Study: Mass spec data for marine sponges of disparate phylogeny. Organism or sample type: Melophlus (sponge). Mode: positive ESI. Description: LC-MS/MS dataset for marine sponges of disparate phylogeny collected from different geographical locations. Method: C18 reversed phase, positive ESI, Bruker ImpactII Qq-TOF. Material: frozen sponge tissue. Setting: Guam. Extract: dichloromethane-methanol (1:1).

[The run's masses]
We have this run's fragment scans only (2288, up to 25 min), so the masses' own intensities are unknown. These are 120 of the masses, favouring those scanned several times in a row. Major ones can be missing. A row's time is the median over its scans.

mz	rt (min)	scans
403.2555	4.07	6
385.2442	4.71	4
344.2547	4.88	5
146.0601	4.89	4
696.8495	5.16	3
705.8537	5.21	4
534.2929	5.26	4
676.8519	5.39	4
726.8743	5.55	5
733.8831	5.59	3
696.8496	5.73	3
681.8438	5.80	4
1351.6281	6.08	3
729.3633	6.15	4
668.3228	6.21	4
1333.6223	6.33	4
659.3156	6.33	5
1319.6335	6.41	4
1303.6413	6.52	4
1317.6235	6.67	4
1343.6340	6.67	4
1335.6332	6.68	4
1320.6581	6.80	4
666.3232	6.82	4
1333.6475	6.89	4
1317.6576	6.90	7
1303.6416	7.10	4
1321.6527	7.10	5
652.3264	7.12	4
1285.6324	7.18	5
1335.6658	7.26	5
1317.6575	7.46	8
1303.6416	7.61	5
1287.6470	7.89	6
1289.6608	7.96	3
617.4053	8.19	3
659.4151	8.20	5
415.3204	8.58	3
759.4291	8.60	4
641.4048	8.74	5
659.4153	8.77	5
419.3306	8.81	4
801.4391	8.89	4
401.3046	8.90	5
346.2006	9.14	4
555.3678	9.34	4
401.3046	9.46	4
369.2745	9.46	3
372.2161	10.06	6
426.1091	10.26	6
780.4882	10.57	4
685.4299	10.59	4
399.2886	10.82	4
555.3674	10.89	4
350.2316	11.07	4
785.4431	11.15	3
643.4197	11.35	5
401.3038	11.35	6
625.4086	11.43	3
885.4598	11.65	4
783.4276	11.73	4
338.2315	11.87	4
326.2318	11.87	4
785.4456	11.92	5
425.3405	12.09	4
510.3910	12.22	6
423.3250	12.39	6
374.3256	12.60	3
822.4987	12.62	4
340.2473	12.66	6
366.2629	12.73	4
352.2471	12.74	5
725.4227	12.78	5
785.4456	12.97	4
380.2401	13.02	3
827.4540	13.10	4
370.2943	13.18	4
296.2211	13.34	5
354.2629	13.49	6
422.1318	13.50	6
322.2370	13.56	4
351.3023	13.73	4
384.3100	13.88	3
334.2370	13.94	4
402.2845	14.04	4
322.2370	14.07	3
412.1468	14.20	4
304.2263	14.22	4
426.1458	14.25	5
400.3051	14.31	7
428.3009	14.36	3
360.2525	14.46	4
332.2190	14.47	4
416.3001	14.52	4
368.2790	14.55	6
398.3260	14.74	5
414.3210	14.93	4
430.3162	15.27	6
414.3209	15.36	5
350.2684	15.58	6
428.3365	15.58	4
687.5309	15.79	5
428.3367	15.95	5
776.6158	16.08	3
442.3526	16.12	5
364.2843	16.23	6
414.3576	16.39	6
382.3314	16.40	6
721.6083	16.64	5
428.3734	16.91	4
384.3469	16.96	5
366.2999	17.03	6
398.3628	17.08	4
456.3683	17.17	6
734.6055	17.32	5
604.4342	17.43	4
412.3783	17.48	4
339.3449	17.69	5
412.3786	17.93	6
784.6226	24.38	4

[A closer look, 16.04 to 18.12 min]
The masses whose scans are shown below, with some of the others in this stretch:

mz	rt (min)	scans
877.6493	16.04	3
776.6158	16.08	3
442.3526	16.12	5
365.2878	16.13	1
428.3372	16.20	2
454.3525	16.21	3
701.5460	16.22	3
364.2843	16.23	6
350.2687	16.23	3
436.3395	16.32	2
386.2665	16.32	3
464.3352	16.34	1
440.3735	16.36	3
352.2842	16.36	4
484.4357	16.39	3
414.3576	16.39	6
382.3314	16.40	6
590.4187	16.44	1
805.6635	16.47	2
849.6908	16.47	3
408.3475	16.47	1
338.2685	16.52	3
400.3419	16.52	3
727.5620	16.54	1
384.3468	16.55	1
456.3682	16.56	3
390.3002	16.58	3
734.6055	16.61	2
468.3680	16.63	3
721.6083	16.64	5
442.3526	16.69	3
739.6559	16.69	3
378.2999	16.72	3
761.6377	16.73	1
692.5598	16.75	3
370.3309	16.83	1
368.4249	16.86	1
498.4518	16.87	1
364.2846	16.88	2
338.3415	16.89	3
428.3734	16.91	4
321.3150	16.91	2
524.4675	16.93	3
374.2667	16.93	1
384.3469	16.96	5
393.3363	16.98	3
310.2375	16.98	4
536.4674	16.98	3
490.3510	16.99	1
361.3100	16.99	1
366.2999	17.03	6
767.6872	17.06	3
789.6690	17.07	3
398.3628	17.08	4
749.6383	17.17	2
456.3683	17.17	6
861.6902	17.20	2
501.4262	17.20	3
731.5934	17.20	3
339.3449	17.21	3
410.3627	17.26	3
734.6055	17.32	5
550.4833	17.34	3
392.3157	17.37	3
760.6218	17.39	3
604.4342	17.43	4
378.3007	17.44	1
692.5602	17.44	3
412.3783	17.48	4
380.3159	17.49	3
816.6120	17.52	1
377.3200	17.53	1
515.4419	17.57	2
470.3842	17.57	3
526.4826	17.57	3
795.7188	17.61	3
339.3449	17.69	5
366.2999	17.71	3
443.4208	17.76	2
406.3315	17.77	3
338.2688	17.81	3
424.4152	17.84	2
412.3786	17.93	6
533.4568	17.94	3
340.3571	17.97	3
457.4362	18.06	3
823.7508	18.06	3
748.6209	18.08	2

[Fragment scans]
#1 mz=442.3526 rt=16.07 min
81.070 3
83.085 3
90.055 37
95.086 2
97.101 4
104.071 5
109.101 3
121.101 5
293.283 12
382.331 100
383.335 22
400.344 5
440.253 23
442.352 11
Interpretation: Ion C25H48NO5+, likely [M+H]+ of C25H47NO5; structure open. Estimated probability 0.99.
Peak assignments:
  442.352 C25H48NO5+ (precursor)
  400.344 C23H46NO4+ loss of C2H2O
  382.331 C23H44NO3+ loss of C2H4O2
  293.283 C20H37O+
  121.101 C9H13+
  104.071 C4H10NO2+
  90.055 C3H8NO2+
Ranked candidates for C25H47NO5 [M+H]+:
  CCCCCCCCCCCCCCCCCC(CC(=O)NC(C)C(=O)O)OC(C)=O (in silico) 0.16
  not listed 0.84

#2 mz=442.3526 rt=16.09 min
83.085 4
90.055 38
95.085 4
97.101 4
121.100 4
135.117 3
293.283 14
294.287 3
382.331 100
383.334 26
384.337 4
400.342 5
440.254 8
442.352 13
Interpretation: Ion C25H48NO5+, likely [M+H]+ of C25H47NO5; structure open. Estimated probability 0.99.
Peak assignments:
  442.352 C25H48NO5+ (precursor)
  400.342 C23H46NO4+ loss of C2H2O
  382.331 C23H44NO3+ loss of C2H4O2
  293.283 C20H37O+
  97.101 C7H13+
  90.055 C3H8NO2+
Ranked candidates for C25H47NO5 [M+H]+:
  CCCCCCCCCCCCCCCCCC(CC(=O)NC(C)C(=O)O)OC(C)=O (in silico) 0.16
  not listed 0.84

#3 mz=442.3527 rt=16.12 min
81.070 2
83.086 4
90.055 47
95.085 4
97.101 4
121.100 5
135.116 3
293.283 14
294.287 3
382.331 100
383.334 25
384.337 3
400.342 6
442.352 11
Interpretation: Ion C25H48NO5+, likely [M+H]+ of C25H47NO5; structure open. Estimated probability 0.99. Class: Carboxylic acids and derivatives.
Peak assignments:
  442.352 C25H48NO5+ (precursor)
  400.342 C23H46NO4+ loss of C2H2O
  382.331 C23H44NO3+ loss of C2H4O2
  293.283 C20H37O+
  121.100 C9H13+
  97.101 C7H13+
  90.055 C3H8NO2+
  83.086 C6H11+
Ranked candidates for C25H47NO5 [M+H]+:
  CCCCCCCCCCCCCCCCCC(CC(=O)NC(C)C(=O)O)OC(C)=O (in silico) 0.16
  not listed 0.84

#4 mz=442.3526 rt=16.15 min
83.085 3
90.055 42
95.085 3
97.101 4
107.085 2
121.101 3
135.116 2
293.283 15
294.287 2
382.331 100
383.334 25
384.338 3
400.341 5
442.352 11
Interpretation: Ion C25H48NO5+, likely [M+H]+ of C25H47NO5; structure open. Estimated probability 0.99. Class: Carboxylic acids and derivatives.
Peak assignments:
  442.352 C25H48NO5+ (precursor)
  400.341 C23H46NO4+ loss of C2H2O
  382.331 C23H44NO3+ loss of C2H4O2
  293.283 C20H37O+
  97.101 C7H13+
  90.055 C3H8NO2+
Ranked candidates for C25H47NO5 [M+H]+:
  CCCCCCCCCCCCCCCCCC(CC(=O)NC(C)C(=O)O)OC(C)=O (in silico) 0.16
  not listed 0.84

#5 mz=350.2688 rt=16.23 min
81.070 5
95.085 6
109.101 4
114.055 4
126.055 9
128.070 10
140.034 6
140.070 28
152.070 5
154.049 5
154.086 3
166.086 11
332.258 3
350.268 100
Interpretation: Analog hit: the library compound | CCCCCCCCCCCCCCCC(=O)c1c(O)c(C)n(C)c1O | [M+H]+ | delta -16.0313 | -CH4. Ion C21H36NO3+, neutral C21H35NO3. Treat the relationship as a lead only.
Peak assignments:
  350.268 C21H36NO3+ (precursor)
  332.258 C21H34NO2+ loss of H2O
  166.086 C9H12NO2+
  154.086 C8H12NO2+
  152.070 C8H10NO2+
  140.070 C7H10NO2+
  128.070 C6H10NO2+
  126.055 C6H8NO2+
  114.055 C5H8NO2+
  109.101 C8H13+
  95.085 C7H11+
  81.070 C6H9+

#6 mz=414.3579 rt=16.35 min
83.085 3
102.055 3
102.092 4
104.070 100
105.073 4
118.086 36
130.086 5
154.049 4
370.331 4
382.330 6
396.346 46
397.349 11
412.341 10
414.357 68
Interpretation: Composition C24H48NO4+; not identified further. Estimated probability 1.00. Class: Carboxylic acids and derivatives.
Peak assignments:
  414.357 C24H48NO4+ (precursor)
  396.346 C24H46NO3+ loss of H2O
  382.330 C23H44NO3+ loss of CH4O
  130.086 C6H12NO2+
  118.086 C5H12NO2+
  104.070 C4H10NO2+

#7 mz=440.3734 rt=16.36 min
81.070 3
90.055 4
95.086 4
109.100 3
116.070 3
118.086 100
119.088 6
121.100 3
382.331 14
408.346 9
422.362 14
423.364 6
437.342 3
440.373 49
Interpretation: Ion formula probably C26H50NO4+. Estimated probability 0.84.
Peak assignments:
  440.373 C26H50NO4+ (precursor)
  422.362 C26H48NO3+ loss of H2O
  408.346 C25H46NO3+ loss of CH4O
  382.331 C23H44NO3+ loss of C3H6O
  118.086 C5H12NO2+
  90.055 C3H8NO2+

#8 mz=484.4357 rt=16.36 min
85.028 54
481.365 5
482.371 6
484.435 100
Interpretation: Composition C29H58NO4+; not identified further. Estimated probability 0.97.
Peak assignments:
  484.435 C29H58NO4+ (precursor)
  85.028 C4H5O2+

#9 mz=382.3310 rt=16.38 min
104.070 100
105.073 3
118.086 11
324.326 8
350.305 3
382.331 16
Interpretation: Composition C23H44NO3+; not identified further. Estimated probability 1.00.
Peak assignments:
  382.331 C23H44NO3+ (precursor)
  324.326 C21H42NO+ loss of C2H2O2
  118.086 C5H12NO2+
  104.070 C4H10NO2+

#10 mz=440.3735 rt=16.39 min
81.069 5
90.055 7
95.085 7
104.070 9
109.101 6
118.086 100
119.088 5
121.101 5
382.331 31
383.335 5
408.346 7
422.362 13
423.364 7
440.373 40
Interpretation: Ion formula probably C26H50NO4+. Estimated probability 0.84.
Peak assignments:
  440.373 C26H50NO4+ (precursor)
  422.362 C26H48NO3+ loss of H2O
  408.346 C25H46NO3+ loss of CH4O
  382.331 C23H44NO3+ loss of C3H6O
  121.101 C9H13+
  118.086 C5H12NO2+
  109.101 C8H13+
  104.070 C4H10NO2+
  95.085 C7H11+
  90.055 C3H8NO2+
  81.069 C6H9+

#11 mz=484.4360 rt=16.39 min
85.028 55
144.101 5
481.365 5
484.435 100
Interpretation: Composition C29H58NO4+; not identified further. Estimated probability 0.95. Class: Fatty Acyls.
Peak assignments:
  484.435 C29H58NO4+ (precursor)
  85.028 C4H5O2+

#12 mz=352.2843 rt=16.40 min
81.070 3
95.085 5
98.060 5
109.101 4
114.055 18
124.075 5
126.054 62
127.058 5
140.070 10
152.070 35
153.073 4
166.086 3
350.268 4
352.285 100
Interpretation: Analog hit: a known compound | CCCCCCCCCCCCCC(=O)c1c(O)c(C)n(C)c1O | [M+H]+ | delta +14.0157 | +CH2. That gives C21H37NO3 ([M+H]+). Likely change: one more CH2 (methylated form or homolog).
Peak assignments:
  352.285 C21H38NO3+ (precursor)
  166.086 C9H12NO2+
  152.070 C8H10NO2+
  140.070 C7H10NO2+
  126.054 C6H8NO2+
  124.075 C7H10NO+
  114.055 C5H8NO2+
  109.101 C8H13+
  98.060 C5H8NO+
  95.085 C7H11+
  81.070 C6H9+

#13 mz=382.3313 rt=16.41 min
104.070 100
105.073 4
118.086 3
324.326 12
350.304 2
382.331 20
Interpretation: Composition C23H44NO3+; not identified further. Estimated probability 1.00.
Peak assignments:
  382.331 C23H44NO3+ (precursor)
  324.326 C21H42NO+ loss of C2H2O2
  104.070 C4H10NO2+

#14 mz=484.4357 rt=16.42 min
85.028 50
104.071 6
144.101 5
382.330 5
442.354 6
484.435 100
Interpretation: Composition C29H58NO4+; not identified further. Estimated probability 0.98.
Peak assignments:
  484.435 C29H58NO4+ (precursor)
  382.330 C23H44NO3+
  104.071 C4H10NO2+
  85.028 C4H5O2+

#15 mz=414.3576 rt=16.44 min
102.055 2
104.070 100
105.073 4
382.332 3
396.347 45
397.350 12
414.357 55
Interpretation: Composition C24H48NO4+; not identified further. Estimated probability 1.00. Class: Carboxylic acids and derivatives.
Peak assignments:
  414.357 C24H48NO4+ (precursor)
  396.347 C24H46NO3+ loss of H2O
  104.070 C4H10NO2+

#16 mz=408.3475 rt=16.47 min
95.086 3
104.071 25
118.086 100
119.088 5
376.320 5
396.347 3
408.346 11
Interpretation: Ion C25H46NO3+, likely [M+H]+ of C25H45NO3; structure open. Estimated probability 0.88.
Peak assignments:
  408.346 C25H46NO3+ (precursor)
  376.320 C24H42NO2+ loss of CH4O
  118.086 C5H12NO2+
  104.071 C4H10NO2+

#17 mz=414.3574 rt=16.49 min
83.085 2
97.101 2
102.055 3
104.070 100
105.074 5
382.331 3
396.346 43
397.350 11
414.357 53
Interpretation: Composition C24H48NO4+; not identified further. Estimated probability 1.00.
Peak assignments:
  414.357 C24H48NO4+ (precursor)
  396.346 C24H46NO3+ loss of H2O
  104.070 C4H10NO2+

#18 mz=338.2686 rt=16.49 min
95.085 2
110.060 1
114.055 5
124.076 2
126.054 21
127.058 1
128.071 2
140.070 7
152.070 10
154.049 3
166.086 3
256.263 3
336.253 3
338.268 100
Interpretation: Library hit: CCCCCCCCCCCCCC(=O)c1c(O)c(C)n(C)c1O; C20H35NO3; [M+H]+. Branching and double-bond position are not determined by this spectrum.
Peak assignments:
  338.268 C20H36NO3+ (precursor)
  166.086 C9H12NO2+
  154.049 C7H8NO3+
  152.070 C8H10NO2+
  140.070 C7H10NO2+
  128.071 C6H10NO2+
  126.054 C6H8NO2+
  124.076 C7H10NO+
  114.055 C5H8NO2+
  110.060 C6H8NO+
  95.085 C7H11+

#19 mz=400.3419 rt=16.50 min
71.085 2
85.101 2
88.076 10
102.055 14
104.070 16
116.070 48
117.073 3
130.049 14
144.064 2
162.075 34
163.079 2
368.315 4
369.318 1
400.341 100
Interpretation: Composition C23H46NO4+; not identified further. Estimated probability 0.99. Class: Carboxylic acids and derivatives.
Peak assignments:
  400.341 C23H46NO4+ (precursor)
  368.315 C22H42NO3+ loss of CH4O
  162.075 C6H12NO4+
  130.049 C5H8NO3+
  116.070 C5H10NO2+
  104.070 C4H10NO2+
  102.055 C4H8NO2+
  88.076 C4H10NO+

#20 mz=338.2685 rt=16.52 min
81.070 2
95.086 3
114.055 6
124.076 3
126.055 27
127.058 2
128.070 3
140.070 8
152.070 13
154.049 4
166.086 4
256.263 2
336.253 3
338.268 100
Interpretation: Level 2: C20H35NO3 | [M+H]+ | CCCCCCCCCCCCCC(=O)c1c(O)c(C)n(C)c1O Chain, branch and double-bond positions are not determined.
Peak assignments:
  338.268 C20H36NO3+ (precursor)
  166.086 C9H12NO2+
  154.049 C7H8NO3+
  152.070 C8H10NO2+
  140.070 C7H10NO2+
  128.070 C6H10NO2+
  126.055 C6H8NO2+
  124.076 C7H10NO+
  114.055 C5H8NO2+
  95.086 C7H11+
  81.070 C6H9+

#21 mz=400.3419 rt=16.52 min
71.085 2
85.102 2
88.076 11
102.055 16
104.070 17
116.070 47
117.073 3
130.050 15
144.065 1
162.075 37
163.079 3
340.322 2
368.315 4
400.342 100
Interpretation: Composition C23H46NO4+; not identified further. Estimated probability 0.99. Class: Carboxylic acids and derivatives.
Peak assignments:
  400.342 C23H46NO4+ (precursor)
  368.315 C22H42NO3+ loss of CH4O
  162.075 C6H12NO4+
  130.050 C5H8NO3+
  116.070 C5H10NO2+
  104.070 C4H10NO2+
  102.055 C4H8NO2+
  88.076 C4H10NO+

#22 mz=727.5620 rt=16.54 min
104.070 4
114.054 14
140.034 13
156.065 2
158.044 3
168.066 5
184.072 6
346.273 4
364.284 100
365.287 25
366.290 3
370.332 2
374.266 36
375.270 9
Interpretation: The ion at 364.284 would be the monomer if this is a proton-bound dimer. By mass alone: 140.034 C6H6NO3+, 114.054 C5H8NO2+.

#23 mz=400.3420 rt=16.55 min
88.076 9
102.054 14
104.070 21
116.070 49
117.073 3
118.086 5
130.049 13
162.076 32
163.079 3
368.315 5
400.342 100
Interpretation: Composition C23H46NO4+; not identified further. Estimated probability 0.99.
Peak assignments:
  400.342 C23H46NO4+ (precursor)
  368.315 C22H42NO3+ loss of CH4O
  162.076 C6H12NO4+
  130.049 C5H8NO3+
  118.086 C5H12NO2+
  116.070 C5H10NO2+
  104.070 C4H10NO2+
  102.054 C4H8NO2+
  88.076 C4H10NO+

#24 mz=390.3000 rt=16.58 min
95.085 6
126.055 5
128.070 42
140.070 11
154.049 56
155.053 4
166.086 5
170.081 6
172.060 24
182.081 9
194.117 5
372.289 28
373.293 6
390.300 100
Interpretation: Composition C24H40NO3+; not identified further. Estimated probability 0.99.
Peak assignments:
  390.300 C24H40NO3+ (precursor)
  372.289 C24H38NO2+ loss of H2O
  194.117 C11H16NO2+
  182.081 C9H12NO3+
  170.081 C8H12NO3+
  166.086 C9H12NO2+
  154.049 C7H8NO3+
  140.070 C7H10NO2+
  128.070 C6H10NO2+
  126.055 C6H8NO2+
  95.085 C7H11+

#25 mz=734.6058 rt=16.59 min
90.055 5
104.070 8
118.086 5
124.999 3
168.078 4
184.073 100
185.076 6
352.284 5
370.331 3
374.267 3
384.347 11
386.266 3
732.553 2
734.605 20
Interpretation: Level 3: PC O-33:0 | C41H84NO7P | [M+H]+.
Peak assignments:
  734.605 C41H85NO7P+ (precursor)
  384.347 C23H46NO3+
  352.284 C21H38NO3+
  184.073 C5H15NO4P+
  168.078 C5H15NO3P+
  118.086 C5H12NO2+
  104.070 C4H10NO2+
  90.055 C3H8NO2+

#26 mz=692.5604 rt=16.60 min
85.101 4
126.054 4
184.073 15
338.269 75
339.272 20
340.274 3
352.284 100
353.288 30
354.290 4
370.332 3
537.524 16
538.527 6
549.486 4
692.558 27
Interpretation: Ion formula probably C38H79NO7P+. A better scan would help confirm this. Estimated probability 0.60.
Peak assignments:
  692.558 C38H79NO7P+ (precursor)
  537.524 C35H69O3+
  352.284 C21H38NO3+
  338.269 C20H36NO3+
  184.073 C5H15NO4P+

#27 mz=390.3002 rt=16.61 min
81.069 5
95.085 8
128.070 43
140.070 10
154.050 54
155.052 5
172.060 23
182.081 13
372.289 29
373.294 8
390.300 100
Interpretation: Ion C24H40NO3+, likely [M+H]+ of C24H39NO3; structure open. Estimated probability 0.75.
Peak assignments:
  390.300 C24H40NO3+ (precursor)
  372.289 C24H38NO2+ loss of H2O
  182.081 C9H12NO3+
  154.050 C7H8NO3+
  140.070 C7H10NO2+
  128.070 C6H10NO2+
  95.085 C7H11+
  81.069 C6H9+

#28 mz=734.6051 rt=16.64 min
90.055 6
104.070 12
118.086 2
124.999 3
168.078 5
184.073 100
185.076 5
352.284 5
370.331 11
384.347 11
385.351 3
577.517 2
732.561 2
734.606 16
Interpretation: [M+H]+ of PC O-33:0, C41H84NO7P (rule-based lipid annotation). Sum composition; the individual chains are not resolved.
Peak assignments:
  734.606 C41H85NO7P+ (precursor)
  384.347 C23H46NO3+
  370.331 C22H44NO3+
  352.284 C21H38NO3+
  184.073 C5H15NO4P+
  168.078 C5H15NO3P+
  104.070 C4H10NO2+
  90.055 C3H8NO2+

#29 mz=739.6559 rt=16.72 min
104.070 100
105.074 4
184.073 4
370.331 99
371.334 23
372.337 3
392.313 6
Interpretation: Composition C44H87N2O6+; not identified further. Estimated probability 0.97.
Peak assignments:
  370.331 C22H44NO3+
  104.070 C4H10NO2+

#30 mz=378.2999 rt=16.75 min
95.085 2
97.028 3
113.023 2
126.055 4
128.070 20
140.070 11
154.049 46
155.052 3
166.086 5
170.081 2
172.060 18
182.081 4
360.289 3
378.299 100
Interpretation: Composition C23H40NO3+; not identified further. Estimated probability 0.99. Class: Pyrrolidines.
Peak assignments:
  378.299 C23H40NO3+ (precursor)
  360.289 C23H38NO2+ loss of H2O
  182.081 C9H12NO3+
  170.081 C8H12NO3+
  166.086 C9H12NO2+
  154.049 C7H8NO3+
  140.070 C7H10NO2+
  128.070 C6H10NO2+
  126.055 C6H8NO2+
  113.023 C5H5O3+
  97.028 C5H5O2+
  95.085 C7H11+

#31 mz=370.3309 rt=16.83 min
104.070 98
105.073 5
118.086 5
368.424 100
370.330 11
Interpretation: Composition C22H44NO3+; not identified further.

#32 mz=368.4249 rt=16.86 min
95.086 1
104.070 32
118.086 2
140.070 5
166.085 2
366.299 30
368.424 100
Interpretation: Ion formula probably C25H54N+.

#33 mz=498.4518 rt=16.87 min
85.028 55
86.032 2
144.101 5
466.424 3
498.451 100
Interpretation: Composition C30H60NO4+; not identified further. Estimated probability 0.99.
Peak assignments:
  498.451 C30H60NO4+ (precursor)
  466.424 C29H56NO3+ loss of CH4O
  144.101 C7H14NO2+
  85.028 C4H5O2+

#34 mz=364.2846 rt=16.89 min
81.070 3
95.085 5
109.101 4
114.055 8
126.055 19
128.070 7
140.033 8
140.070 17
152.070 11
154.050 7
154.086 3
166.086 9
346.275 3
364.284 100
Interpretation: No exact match. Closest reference: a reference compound, CCCCCCCCCCCCCCCC(=O)c1c(O)c(C)n(C)c1O ([M+H]+ 366.3003), shifted by -2.0157 (-H2). Formula C22H37NO3, [M+H]+. Most simply two fewer hydrogens (one more ring or double bond), position undetermined. Treat the relationship as a lead only.
Peak assignments:
  364.284 C22H38NO3+ (precursor)
  346.275 C22H36NO2+ loss of H2O
  166.086 C9H12NO2+
  154.086 C8H12NO2+
  152.070 C8H10NO2+
  140.070 C7H10NO2+
  128.070 C6H10NO2+
  126.055 C6H8NO2+
  114.055 C5H8NO2+
  109.101 C8H13+
  95.085 C7H11+
  81.070 C6H9+

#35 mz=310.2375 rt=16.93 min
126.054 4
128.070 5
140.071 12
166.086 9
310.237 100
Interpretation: [M+H]+ of C18H31NO3; a weak lead is CCCCCCCCCCCC(=O)c1c(O)c(C)n(C)c1O or something close to it. Estimated probability 0.66.
Peak assignments:
  310.237 C18H32NO3+ (precursor)
  166.086 C9H12NO2+
  140.071 C7H10NO2+
  128.070 C6H10NO2+
  126.054 C6H8NO2+
Ranked candidates for C18H31NO3 [M+H]+:
  CCCCCCCCCCCC(=O)c1c(O)c(C)n(C)c1O 0.43
  2-dodecanimidoyl-3,4-dihydroxycyclohex-2-en-1-one, CCCCCCCCCCCC(=N)C1=C(O)C(O)CCC1=O 0.03
  not listed 0.54

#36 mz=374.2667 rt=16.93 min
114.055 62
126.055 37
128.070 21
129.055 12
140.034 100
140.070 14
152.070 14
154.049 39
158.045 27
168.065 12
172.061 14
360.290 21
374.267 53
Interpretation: Ion C21H37NNaO3+, likely [M+Na]+ of C21H37NO3; structure open. This ion alone may not settle the call. Estimated probability 0.93.
Peak assignments:
  374.267 C21H37NNaO3+ (precursor)
  168.065 C8H10NO3+
  154.049 C7H8NO3+
  152.070 C8H10NO2+
  140.070 C7H10NO2+
  140.034 C6H6NO3+
  129.055 C6H9O3+
  128.070 C6H10NO2+
  126.055 C6H8NO2+
  114.055 C5H8NO2+

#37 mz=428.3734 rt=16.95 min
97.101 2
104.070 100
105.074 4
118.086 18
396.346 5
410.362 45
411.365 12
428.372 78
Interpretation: Composition C25H50NO4+; not identified further. Estimated probability 1.00.
Peak assignments:
  428.372 C25H50NO4+ (precursor)
  410.362 C25H48NO3+ loss of H2O
  396.346 C24H46NO3+ loss of CH4O
  118.086 C5H12NO2+
  104.070 C4H10NO2+

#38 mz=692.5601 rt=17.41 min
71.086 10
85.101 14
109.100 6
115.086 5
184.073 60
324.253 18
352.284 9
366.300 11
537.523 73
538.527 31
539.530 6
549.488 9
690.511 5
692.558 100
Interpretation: Lipid: PC O-30:0 (C38H78NO7P, [M+H]+). Only the total of carbons and double bonds is known.
Peak assignments:
  692.558 C38H79NO7P+ (precursor)
  549.488 C35H65O4+
  537.523 C35H69O3+
  366.300 C22H40NO3+
  352.284 C21H38NO3+
  324.253 C19H34NO3+
  184.073 C5H15NO4P+
  109.100 C8H13+
  85.101 C6H13+
  71.086 C5H11+

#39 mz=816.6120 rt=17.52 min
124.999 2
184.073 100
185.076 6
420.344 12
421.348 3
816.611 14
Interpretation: Ion formula probably C45H87NO9P+. This ion alone may not settle the call. Estimated probability 0.58.
Peak assignments:
  816.611 C45H87NO9P+ (precursor)
  184.073 C5H15NO4P+

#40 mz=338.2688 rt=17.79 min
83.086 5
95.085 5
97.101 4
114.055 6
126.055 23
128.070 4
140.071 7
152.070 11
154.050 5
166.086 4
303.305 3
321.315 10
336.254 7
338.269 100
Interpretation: [M+H]+ of C20H35NO3; a weak lead is CCCCCCCCCCCCCC(=O)c1c(O)c(C)n(C)c1O or something close to it. Estimated probability 0.57. Class: Organooxygen compounds.
Peak assignments:
  338.269 C20H36NO3+ (precursor)
  166.086 C9H12NO2+
  154.050 C7H8NO3+
  152.070 C8H10NO2+
  140.071 C7H10NO2+
  128.070 C6H10NO2+
  126.055 C6H8NO2+
  114.055 C5H8NO2+
  97.101 C7H13+
  95.085 C7H11+
  83.086 C6H11+
Ranked candidates for C20H35NO3 [M+H]+:
  CCCCCCCCCCCCCC(=O)c1c(O)c(C)n(C)c1O 0.24
  3-(1-hydroxypentadecylidene)-1-methylpyrrolidine-2,4-dione, CCCCCCCCCCCCCCC(O)=C1C(=O)CN(C)C1=O 0.10
  CCC(C)CCCCCCCCCCC(O)=C1C(=O)CN(C)C1=O 0.06
  CC(C)CCCCCCCCCCCC(O)=C1C(=O)CN(C)C1=O 0.06
  not listed 0.54

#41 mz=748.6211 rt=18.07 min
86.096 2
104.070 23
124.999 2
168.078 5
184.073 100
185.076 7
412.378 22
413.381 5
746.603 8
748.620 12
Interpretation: [M+H]+ of PC O-34:0, C42H86NO7P (rule-based lipid annotation). Only the total of carbons and double bonds is known.
Peak assignments:
  748.620 C42H87NO7P+ (precursor)
  412.378 C25H50NO3+
  184.073 C5H15NO4P+
  168.078 C5H15NO3P+
  104.070 C4H10NO2+

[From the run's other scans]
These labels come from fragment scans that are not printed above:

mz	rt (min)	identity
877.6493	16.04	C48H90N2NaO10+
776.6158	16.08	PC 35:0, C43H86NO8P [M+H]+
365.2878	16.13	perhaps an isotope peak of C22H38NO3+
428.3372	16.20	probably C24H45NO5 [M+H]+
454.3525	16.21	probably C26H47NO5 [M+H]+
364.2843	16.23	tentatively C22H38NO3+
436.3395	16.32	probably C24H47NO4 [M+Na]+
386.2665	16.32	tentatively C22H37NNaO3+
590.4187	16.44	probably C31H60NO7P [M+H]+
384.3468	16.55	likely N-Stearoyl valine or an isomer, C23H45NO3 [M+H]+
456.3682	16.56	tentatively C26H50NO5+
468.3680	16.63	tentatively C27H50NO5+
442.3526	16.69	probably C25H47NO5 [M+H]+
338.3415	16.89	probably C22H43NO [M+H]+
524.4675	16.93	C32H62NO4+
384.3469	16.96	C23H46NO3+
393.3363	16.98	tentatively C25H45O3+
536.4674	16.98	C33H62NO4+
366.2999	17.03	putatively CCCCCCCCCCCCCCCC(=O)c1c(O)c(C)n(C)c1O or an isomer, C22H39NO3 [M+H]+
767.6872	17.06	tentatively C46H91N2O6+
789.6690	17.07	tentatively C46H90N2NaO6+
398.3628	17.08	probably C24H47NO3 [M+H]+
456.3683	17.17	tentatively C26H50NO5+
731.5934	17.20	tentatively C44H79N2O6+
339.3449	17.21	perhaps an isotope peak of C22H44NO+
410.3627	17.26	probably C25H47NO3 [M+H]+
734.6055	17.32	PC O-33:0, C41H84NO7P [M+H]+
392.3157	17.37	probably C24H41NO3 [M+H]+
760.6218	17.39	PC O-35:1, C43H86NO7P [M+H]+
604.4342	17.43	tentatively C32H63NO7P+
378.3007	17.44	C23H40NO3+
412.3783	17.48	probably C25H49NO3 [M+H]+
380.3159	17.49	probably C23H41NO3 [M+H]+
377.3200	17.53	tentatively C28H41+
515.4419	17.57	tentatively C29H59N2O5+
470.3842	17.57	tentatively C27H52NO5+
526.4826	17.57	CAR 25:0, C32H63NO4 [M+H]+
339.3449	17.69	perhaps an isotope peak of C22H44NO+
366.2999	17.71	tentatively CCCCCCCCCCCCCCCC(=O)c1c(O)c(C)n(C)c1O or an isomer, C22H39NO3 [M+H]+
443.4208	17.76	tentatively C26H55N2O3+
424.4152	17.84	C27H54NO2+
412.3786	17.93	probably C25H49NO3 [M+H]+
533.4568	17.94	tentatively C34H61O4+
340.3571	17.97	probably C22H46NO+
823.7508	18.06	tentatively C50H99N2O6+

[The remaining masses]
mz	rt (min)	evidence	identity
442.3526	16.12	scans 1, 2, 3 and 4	probably C25H47NO5 [M+H]+
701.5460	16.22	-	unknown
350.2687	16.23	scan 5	probably C21H35NO3 [M+H]+
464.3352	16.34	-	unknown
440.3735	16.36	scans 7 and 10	tentatively C26H50NO4+
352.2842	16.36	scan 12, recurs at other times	probably C21H37NO3 [M+H]+ (perhaps background, or a peak's tail)
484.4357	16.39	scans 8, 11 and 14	C29H58NO4+
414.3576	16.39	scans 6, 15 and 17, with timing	probably [M+H]+ of the molecule that gives 436.3395 (C24H47NO4)
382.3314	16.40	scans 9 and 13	C23H44NO3+
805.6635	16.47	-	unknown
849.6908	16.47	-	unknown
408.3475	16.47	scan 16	probably C25H45NO3 [M+H]+
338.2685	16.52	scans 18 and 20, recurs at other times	putatively CCCCCCCCCCCCCC(=O)c1c(O)c(C)n(C)c1O or an isomer, C20H35NO3 [M+H]+ (perhaps background, or a peak's tail)
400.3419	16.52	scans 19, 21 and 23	C23H46NO4+
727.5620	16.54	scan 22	unknown
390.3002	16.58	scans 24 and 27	probably C24H39NO3 [M+H]+
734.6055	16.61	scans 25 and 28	PC O-33:0, C41H84NO7P [M+H]+
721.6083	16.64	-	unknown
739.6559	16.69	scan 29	C44H87N2O6+
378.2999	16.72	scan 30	C23H40NO3+
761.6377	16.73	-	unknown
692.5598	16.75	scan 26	tentatively C38H79NO7P+
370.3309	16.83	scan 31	probably C22H44NO3+
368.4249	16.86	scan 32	tentatively C25H54N+
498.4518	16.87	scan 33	C30H60NO4+
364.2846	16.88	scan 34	probably C22H37NO3 [M+H]+
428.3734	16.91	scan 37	C25H50NO4+
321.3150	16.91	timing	probably [M+H-NH3]+ of the molecule that gives 338.3415 (C22H43NO)
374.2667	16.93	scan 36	probably C21H37NO3 [M+Na]+
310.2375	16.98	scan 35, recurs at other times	tentatively CCCCCCCCCCCC(=O)c1c(O)c(C)n(C)c1O or an isomer, C18H31NO3 [M+H]+ (perhaps background, or a peak's tail)
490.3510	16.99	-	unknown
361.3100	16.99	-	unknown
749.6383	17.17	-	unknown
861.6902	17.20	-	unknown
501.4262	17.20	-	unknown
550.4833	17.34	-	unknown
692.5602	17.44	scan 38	PC O-30:0, C38H78NO7P [M+H]+
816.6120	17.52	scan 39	tentatively C45H87NO9P+
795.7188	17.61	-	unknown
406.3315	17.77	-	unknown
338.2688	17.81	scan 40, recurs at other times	tentatively CCCCCCCCCCCCCC(=O)c1c(O)c(C)n(C)c1O or an isomer, C20H35NO3 [M+H]+ (perhaps background, or a peak's tail)
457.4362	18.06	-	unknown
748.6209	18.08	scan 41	PC O-34:0, C42H86NO7P [M+H]+

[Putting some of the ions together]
- At 16.32 min, 2 masses probably come from one molecule, C24H47NO4: 436.3395 [M+Na]+ and 414.3576 [M+H]+.
- At 16.89 min, 2 masses probably come from one molecule, C22H43NO: 338.3415 [M+H]+ and 321.3150 [M+H-NH3]+.